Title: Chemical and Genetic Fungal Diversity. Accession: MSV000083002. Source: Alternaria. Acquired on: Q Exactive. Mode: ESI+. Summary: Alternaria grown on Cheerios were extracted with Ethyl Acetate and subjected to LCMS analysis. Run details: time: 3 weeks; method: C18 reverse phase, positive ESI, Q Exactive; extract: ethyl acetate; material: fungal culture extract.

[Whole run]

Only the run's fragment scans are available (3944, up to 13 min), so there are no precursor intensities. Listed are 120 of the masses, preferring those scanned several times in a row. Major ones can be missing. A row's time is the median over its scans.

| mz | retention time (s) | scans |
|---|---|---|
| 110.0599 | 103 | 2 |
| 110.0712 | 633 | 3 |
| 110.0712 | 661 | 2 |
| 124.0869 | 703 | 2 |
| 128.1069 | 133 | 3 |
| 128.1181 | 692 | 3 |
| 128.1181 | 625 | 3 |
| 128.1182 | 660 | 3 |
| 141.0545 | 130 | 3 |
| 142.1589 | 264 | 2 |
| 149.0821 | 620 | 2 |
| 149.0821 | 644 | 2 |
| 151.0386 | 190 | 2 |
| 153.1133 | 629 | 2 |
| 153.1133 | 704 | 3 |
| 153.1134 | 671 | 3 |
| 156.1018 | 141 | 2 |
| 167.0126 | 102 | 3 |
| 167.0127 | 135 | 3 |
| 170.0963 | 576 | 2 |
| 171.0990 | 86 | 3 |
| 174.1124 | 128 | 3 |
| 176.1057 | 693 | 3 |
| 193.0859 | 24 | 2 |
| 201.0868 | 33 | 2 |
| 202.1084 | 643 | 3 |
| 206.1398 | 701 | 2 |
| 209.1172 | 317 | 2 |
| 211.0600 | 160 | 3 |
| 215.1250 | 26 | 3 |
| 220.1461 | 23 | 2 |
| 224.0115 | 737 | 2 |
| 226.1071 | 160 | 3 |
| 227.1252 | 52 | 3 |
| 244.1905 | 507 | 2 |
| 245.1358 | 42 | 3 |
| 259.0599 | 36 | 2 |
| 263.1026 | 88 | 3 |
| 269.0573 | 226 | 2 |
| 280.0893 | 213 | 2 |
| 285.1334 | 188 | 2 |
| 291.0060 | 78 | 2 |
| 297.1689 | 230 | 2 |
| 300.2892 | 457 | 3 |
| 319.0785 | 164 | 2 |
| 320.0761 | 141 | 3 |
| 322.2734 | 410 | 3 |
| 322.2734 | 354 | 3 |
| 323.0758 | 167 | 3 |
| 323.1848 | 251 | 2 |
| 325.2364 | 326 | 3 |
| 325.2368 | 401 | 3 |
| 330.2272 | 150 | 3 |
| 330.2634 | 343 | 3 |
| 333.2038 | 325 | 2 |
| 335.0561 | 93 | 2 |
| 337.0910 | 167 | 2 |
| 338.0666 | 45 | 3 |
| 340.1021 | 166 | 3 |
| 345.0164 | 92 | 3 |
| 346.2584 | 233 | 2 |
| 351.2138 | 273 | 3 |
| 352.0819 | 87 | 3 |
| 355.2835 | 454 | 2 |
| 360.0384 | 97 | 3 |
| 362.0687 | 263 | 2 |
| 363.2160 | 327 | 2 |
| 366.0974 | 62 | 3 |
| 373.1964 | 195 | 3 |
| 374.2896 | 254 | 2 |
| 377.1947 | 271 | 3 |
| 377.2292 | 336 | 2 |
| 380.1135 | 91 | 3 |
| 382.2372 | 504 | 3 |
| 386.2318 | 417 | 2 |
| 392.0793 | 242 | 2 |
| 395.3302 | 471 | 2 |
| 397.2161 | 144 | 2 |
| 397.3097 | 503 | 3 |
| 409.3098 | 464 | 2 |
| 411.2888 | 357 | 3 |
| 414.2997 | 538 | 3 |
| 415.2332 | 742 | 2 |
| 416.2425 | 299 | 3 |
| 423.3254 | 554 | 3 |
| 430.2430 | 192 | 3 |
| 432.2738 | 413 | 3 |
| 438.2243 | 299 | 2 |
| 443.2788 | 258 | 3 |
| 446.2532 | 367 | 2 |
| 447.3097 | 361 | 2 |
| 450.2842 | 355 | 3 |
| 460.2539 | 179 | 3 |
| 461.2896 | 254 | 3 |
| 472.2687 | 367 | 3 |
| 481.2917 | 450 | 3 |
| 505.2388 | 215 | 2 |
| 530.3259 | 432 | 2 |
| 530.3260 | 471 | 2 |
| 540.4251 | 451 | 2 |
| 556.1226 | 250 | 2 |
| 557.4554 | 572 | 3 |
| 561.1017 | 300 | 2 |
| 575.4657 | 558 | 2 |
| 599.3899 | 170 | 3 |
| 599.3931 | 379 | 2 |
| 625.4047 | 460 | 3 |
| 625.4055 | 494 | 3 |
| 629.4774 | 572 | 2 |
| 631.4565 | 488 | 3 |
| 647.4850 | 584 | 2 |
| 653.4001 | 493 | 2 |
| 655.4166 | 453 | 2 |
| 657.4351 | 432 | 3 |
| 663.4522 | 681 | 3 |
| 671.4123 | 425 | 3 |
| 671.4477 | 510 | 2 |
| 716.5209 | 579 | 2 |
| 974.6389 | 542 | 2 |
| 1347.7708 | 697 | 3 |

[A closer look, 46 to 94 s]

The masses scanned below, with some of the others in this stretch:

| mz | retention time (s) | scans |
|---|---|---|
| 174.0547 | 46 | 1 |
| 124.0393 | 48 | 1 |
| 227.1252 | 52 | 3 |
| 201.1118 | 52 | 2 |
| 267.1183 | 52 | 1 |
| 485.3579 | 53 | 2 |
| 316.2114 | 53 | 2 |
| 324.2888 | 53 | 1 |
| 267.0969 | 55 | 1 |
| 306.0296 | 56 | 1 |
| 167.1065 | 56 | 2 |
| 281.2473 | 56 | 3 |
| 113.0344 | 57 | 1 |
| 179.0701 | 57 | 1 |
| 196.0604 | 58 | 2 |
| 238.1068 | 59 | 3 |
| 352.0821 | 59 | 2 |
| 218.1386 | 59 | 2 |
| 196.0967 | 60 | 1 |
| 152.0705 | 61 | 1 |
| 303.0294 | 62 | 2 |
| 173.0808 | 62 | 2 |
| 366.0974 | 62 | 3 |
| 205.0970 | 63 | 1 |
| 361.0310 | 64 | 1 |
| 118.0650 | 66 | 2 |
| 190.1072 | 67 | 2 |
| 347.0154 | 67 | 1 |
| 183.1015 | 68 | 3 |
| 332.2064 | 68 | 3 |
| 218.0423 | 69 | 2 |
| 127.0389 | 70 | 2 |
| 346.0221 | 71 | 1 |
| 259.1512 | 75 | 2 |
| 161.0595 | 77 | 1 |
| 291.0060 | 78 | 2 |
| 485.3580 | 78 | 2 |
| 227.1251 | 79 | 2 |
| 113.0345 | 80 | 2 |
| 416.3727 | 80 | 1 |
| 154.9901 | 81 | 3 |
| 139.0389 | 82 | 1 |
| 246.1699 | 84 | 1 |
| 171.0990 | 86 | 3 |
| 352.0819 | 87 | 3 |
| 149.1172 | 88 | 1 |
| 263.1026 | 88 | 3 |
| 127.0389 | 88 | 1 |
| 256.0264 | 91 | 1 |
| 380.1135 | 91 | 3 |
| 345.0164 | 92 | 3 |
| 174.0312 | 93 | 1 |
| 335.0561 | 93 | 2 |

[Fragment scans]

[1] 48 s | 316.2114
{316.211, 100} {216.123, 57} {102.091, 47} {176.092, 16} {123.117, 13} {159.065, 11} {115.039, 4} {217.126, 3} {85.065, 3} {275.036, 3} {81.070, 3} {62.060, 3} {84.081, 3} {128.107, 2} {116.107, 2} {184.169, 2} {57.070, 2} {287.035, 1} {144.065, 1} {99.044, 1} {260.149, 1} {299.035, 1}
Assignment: Peaks explained: 216.123 C10H18NO4+, 176.092 C7H14NO4+, 123.117 C9H15+, 102.091 C5H12NO+. Tentatively COC(=O)CCC(=O)OCCN1C(C)(C)CC(O)CC1(C)C (C16H29NO5, [M+H]+). Likely class: Fatty Acyls.
Structure candidates for C16H29NO5 [M+H]+, most likely first:
  COC(=O)CCC(=O)OCCN1C(C)(C)CC(O)CC1(C)C, p=0.61
  C=C(CC(=O)OC)OOCCN1C(C)(C)CC(O)CC1(C)C, p=0.07
  COC(=O)CCC(=O)OCCN1C(C)(C)CCC(O)C1(C)C, p=0.05
  none of these, p=0.27

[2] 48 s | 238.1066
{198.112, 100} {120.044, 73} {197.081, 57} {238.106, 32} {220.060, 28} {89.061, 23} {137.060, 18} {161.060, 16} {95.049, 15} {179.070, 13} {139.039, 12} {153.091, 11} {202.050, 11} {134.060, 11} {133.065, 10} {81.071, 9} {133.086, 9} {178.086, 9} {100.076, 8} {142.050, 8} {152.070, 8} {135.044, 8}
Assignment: Peaks explained: 197.081 C10H13O4+, 161.060 C10H9O2+, 137.060 C8H9O2+, 120.044 C7H6NO+. Tentative composition C12H16NO4+.

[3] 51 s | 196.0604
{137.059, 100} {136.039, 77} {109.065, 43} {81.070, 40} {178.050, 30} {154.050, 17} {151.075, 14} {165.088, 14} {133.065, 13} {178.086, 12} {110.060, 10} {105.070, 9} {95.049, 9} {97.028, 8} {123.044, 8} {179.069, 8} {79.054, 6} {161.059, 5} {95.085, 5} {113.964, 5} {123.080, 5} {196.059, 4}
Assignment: Fragment formulas: 178.050 C9H8NO3+, 154.050 C7H8NO3+, 137.059 C8H9O2+, 136.039 C7H6NO2+, 109.065 C7H9O+, 81.070 C6H9+. Likely formula C9H9NO4 ([M+H]+, ion C9H10NO4+).

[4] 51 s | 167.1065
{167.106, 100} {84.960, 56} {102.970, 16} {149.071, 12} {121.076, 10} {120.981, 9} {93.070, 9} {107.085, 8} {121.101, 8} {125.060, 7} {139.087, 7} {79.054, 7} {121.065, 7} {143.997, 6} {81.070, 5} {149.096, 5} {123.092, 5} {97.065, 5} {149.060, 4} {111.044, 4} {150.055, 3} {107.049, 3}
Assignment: Neutral losses: C3H6 to 125.060, C2H6O to 121.065, C2H4O2 to 107.085. Fragments: 125.060 C7H9O2+, 107.085 C8H11+, 93.070 C7H9+, 79.054 C6H7+. Likely formula C10H14O2 ([M+H]+, ion C10H15O2+).

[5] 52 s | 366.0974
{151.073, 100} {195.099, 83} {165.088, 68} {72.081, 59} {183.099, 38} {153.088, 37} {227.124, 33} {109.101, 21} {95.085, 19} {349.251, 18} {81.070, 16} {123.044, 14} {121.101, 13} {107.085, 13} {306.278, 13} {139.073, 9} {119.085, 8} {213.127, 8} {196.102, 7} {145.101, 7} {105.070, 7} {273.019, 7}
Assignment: Small ions: 123.044 C7H7O2+, 109.101 C8H13+, 95.085 C7H11+, 81.070 C6H9+, 72.081 C4H10N+. No confident formula. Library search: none.

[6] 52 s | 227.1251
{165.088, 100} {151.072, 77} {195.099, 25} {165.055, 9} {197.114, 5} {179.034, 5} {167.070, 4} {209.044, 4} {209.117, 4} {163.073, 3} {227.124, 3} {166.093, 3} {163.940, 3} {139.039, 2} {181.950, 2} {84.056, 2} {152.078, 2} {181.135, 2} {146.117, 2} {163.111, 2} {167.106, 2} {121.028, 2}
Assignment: Neutral losses: CH4O to 195.099. Tentative composition C8H15N6O2+. Another ion of the same compound would help confirm this.

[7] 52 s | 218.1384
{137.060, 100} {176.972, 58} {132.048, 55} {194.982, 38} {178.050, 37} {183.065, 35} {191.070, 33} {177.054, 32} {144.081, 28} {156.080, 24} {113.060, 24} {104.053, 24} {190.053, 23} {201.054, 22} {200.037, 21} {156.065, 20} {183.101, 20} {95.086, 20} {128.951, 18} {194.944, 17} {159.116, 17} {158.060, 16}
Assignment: Neutral losses: H2O + NH3 to 183.101. Fragment formulas: 156.065 C7H10NO3+, 137.060 C8H9O2+, 113.060 C6H9O2+. Ion formula C10H20NO4+; adduct and structure open. Some main peaks are unassigned, so the spectrum may be mixed.

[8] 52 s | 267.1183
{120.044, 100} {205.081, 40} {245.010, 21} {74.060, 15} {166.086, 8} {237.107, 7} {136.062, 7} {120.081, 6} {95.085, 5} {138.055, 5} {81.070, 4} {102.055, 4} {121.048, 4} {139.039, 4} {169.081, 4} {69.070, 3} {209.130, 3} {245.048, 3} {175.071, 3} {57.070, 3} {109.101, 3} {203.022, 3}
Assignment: Tentative composition C8H16N6NaO3+. A better scan would help confirm this.
Structure candidates for C8H16N6O3 [M+Na]+, most likely first:
  COCN(COC)c1nc(N)nc(NCO)n1, p=0.29
  COCNc1nc(NCO)nc(NCOC)n1, p=0.06
  COCNc1nc(N)nc(N(CO)COC)n1, p=0.03
  none of these, p=0.62

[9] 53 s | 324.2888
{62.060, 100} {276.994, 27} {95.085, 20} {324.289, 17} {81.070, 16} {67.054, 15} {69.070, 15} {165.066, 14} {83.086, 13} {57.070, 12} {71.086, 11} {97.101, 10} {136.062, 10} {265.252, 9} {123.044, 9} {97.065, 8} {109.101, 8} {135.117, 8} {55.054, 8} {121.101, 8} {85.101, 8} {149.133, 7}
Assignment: Assigned product ions: 95.085 C7H11+, 62.060 C2H8NO+. NAE 18:2, C20H37NO2, [M+H]+; N-acylethanolamine by its class-specific fragments. Double-bond position and branching are not determined.

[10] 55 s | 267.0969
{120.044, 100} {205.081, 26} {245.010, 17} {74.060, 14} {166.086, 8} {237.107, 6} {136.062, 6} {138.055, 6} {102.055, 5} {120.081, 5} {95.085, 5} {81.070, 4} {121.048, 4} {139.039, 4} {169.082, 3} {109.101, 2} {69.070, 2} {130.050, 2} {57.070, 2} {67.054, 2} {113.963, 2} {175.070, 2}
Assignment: Tentative composition C12H15N2O5+. A better scan would help confirm this.

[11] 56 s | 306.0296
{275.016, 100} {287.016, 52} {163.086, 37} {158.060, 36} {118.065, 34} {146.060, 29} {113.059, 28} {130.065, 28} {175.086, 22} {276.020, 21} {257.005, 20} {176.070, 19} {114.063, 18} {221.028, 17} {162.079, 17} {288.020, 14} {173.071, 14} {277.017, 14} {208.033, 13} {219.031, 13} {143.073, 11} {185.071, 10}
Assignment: Small ions: 118.065 C8H8N+. No confident formula. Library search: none.

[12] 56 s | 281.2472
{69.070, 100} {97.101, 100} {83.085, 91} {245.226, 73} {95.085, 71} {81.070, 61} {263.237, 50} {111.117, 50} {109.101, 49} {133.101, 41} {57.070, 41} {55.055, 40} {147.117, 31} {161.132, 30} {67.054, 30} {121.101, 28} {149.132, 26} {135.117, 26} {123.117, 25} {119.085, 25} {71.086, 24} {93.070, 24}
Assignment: Fragment formulas: 245.226 C18H29+, 97.101 C7H13+, 83.085 C6H11+, 69.070 C5H9+. Ion formula C18H33O2+; adduct and structure open. Likely class: Fatty Acyls.

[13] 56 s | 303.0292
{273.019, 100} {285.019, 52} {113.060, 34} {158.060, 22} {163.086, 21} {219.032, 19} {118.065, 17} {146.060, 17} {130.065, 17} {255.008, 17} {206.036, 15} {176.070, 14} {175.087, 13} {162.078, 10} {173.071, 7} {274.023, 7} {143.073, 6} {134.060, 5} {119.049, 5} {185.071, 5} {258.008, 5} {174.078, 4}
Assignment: Fragments: 285.019 C12H11Cl2N2O2+, 273.019 C11H11Cl2N2O2+. Likely formula C12H12Cl2N2O3 ([M+H]+, ion C12H13Cl2N2O3+).

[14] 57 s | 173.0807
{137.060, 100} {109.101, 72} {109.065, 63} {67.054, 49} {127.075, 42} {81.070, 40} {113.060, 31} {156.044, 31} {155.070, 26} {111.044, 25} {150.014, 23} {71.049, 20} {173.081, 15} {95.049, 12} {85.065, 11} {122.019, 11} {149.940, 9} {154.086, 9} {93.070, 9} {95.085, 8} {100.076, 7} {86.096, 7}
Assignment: Fragment formulas: 137.060 C8H9O2+, 109.065 C7H9O+, 67.054 C5H7+. Ion formula C8H13O4+; adduct and structure open.

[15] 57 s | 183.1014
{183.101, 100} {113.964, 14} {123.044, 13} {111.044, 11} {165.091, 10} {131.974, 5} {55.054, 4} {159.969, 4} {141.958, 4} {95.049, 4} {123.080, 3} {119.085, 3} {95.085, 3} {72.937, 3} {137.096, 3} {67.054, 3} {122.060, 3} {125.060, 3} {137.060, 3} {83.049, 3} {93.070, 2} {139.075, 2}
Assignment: Neutral losses: H2O to 165.091, CH2O2 to 137.096, C2H4O2 to 123.080, CH2O2 + H2O to 119.085. Fragments: 165.091 C10H13O2+, 123.044 C7H7O2+, 111.044 C6H7O2+. Likely formula C10H14O3 ([M+H]+, ion C10H15O3+).

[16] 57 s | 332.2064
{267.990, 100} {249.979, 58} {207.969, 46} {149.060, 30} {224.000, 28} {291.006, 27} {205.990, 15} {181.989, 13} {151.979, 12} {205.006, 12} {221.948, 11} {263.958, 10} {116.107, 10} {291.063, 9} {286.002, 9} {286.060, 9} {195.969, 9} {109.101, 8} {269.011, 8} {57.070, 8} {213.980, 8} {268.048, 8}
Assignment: Tentative composition C16H30NO6+. A better scan would help confirm this. Some main peaks are unassigned, so the spectrum may be mixed.

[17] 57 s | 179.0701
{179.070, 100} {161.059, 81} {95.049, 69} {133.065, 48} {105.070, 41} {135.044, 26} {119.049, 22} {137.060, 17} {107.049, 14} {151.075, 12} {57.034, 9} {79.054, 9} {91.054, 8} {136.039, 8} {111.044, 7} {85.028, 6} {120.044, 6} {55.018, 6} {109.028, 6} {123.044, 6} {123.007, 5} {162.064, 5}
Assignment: Fragments: 161.059 C10H9O2+, 135.044 C8H7O2+, 133.065 C9H9O+, 119.049 C8H7O+, 105.070 C8H9+, 95.049 C6H7O+. Likely formula C10H10O3 ([M+H]+, ion C10H11O3+).

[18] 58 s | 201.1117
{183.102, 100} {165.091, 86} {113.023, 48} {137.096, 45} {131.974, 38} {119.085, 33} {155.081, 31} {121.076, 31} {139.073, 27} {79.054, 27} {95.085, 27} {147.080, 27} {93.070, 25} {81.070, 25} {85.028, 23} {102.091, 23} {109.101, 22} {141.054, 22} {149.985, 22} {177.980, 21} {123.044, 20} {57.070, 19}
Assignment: Assigned ions: 183.102 C10H15O3+, 165.091 C10H13O2+. Ion formula C10H17O4+; adduct and structure open.

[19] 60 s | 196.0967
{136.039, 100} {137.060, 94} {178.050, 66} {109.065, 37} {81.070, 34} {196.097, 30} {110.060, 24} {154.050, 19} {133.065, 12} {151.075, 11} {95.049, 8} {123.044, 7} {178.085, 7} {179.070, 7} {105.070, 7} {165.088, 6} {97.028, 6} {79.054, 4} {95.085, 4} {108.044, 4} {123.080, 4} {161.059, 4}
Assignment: Fragment formulas: 137.060 C8H9O2+, 136.039 C7H6NO2+, 109.065 C7H9O+. Ion formula C10H14NO3+; adduct and structure open.

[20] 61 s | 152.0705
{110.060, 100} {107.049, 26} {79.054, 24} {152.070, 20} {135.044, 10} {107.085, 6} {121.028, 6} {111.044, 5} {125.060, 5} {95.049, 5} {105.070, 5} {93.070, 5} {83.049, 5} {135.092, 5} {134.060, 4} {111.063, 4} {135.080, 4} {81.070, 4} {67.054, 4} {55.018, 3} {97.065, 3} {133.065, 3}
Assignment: Assigned product ions: 135.044 C8H7O2+, 110.060 C6H8NO+, 107.049 C7H7O+, 79.054 C6H7+. Ion formula C8H10NO2+; adduct and structure open.

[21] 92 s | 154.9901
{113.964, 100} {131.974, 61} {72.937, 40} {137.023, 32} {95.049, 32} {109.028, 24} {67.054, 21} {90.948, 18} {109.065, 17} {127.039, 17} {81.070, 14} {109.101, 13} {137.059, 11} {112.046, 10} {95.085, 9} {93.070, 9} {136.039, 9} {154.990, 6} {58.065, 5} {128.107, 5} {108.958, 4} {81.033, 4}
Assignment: Probably not a sample metabolite as such: iron adduct ion, FeC4H7N2O+.

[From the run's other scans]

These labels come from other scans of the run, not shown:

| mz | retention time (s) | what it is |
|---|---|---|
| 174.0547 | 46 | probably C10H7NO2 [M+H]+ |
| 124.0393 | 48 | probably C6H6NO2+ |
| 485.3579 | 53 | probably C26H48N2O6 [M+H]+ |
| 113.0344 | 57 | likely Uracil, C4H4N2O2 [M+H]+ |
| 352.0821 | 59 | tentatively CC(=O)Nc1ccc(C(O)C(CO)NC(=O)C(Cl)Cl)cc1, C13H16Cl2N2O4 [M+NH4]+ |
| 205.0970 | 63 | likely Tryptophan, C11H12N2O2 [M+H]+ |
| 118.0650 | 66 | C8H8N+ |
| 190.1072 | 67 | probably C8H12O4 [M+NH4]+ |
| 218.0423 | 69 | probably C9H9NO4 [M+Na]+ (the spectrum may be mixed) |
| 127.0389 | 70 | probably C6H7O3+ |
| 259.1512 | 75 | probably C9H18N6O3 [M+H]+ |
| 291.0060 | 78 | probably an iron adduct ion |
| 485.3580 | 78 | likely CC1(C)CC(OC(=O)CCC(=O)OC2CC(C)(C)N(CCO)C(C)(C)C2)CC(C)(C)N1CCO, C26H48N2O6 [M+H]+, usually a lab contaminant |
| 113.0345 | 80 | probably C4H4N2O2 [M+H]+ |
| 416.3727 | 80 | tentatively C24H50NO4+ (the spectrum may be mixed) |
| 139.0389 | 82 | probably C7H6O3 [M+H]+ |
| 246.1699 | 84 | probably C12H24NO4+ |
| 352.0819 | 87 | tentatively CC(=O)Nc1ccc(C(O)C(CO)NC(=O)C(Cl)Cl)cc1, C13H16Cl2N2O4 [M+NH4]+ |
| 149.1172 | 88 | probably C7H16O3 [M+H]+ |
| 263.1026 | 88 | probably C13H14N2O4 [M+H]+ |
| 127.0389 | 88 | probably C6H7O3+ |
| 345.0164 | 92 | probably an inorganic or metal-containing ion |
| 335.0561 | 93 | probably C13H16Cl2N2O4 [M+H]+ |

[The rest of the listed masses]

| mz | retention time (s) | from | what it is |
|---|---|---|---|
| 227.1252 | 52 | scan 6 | tentatively C8H15N6O2+ |
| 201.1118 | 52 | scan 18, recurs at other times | C10H17O4+ (perhaps background, or a peak's tail) |
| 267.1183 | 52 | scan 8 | tentatively C8H16N6NaO3+ |
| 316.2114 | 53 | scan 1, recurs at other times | tentatively COC(=O)CCC(=O)OCCN1C(C)(C)CC(O)CC1(C)C, C16H29NO5 [M+H]+, usually a lab contaminant (perhaps background, or a peak's tail) |
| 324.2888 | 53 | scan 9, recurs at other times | NAE 18:2, C20H37NO2 [M+H]+ (perhaps background, or a peak's tail) |
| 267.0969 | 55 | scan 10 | tentatively C12H15N2O5+ |
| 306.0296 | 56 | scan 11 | no label |
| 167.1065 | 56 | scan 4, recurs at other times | probably C10H14O2 [M+H]+ (perhaps background, or a peak's tail) |
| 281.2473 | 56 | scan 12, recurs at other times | C18H33O2+ (perhaps background, or a peak's tail) |
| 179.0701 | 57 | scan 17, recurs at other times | probably C10H10O3 [M+H]+ (perhaps background, or a peak's tail) |
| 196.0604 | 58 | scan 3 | probably C9H9NO4 [M+H]+ |
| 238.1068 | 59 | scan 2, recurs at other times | tentatively C12H16NO4+ (perhaps background, or a peak's tail) |
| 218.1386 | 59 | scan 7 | probably C10H20NO4+ (the spectrum may be mixed) |
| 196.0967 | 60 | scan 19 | C10H14NO3+ |
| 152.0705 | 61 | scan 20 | C8H10NO2+ |
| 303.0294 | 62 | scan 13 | probably C12H12Cl2N2O3 [M+H]+ |
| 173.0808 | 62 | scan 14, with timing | probably [M+H]+ of the molecule that gives 190.1072 (C8H12O4) |
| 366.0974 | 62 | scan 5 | no label |
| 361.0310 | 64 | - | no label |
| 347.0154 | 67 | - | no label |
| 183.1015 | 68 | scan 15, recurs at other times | probably C10H14O3 [M+H]+ (perhaps background, or a peak's tail) |
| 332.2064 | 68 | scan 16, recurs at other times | tentatively C16H30NO6+ (the spectrum may be mixed) (perhaps background, or a peak's tail) |
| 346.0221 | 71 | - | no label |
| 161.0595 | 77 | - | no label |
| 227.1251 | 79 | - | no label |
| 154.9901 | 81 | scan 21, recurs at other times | probably an iron adduct ion (perhaps background, or a peak's tail) |
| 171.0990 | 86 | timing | probably [M+Na]+ of the molecule that gives 149.1172 (C7H16O3) |
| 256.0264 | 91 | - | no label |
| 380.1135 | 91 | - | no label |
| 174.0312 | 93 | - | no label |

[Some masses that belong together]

- At 67 s, 2 masses probably come from one molecule, C8H12O4: 190.1072 [M+NH4]+ and 173.0808 [M+H]+.
- At 88 s, 2 masses probably come from one molecule, C7H16O3: 149.1172 [M+H]+ and 171.0990 [M+Na]+.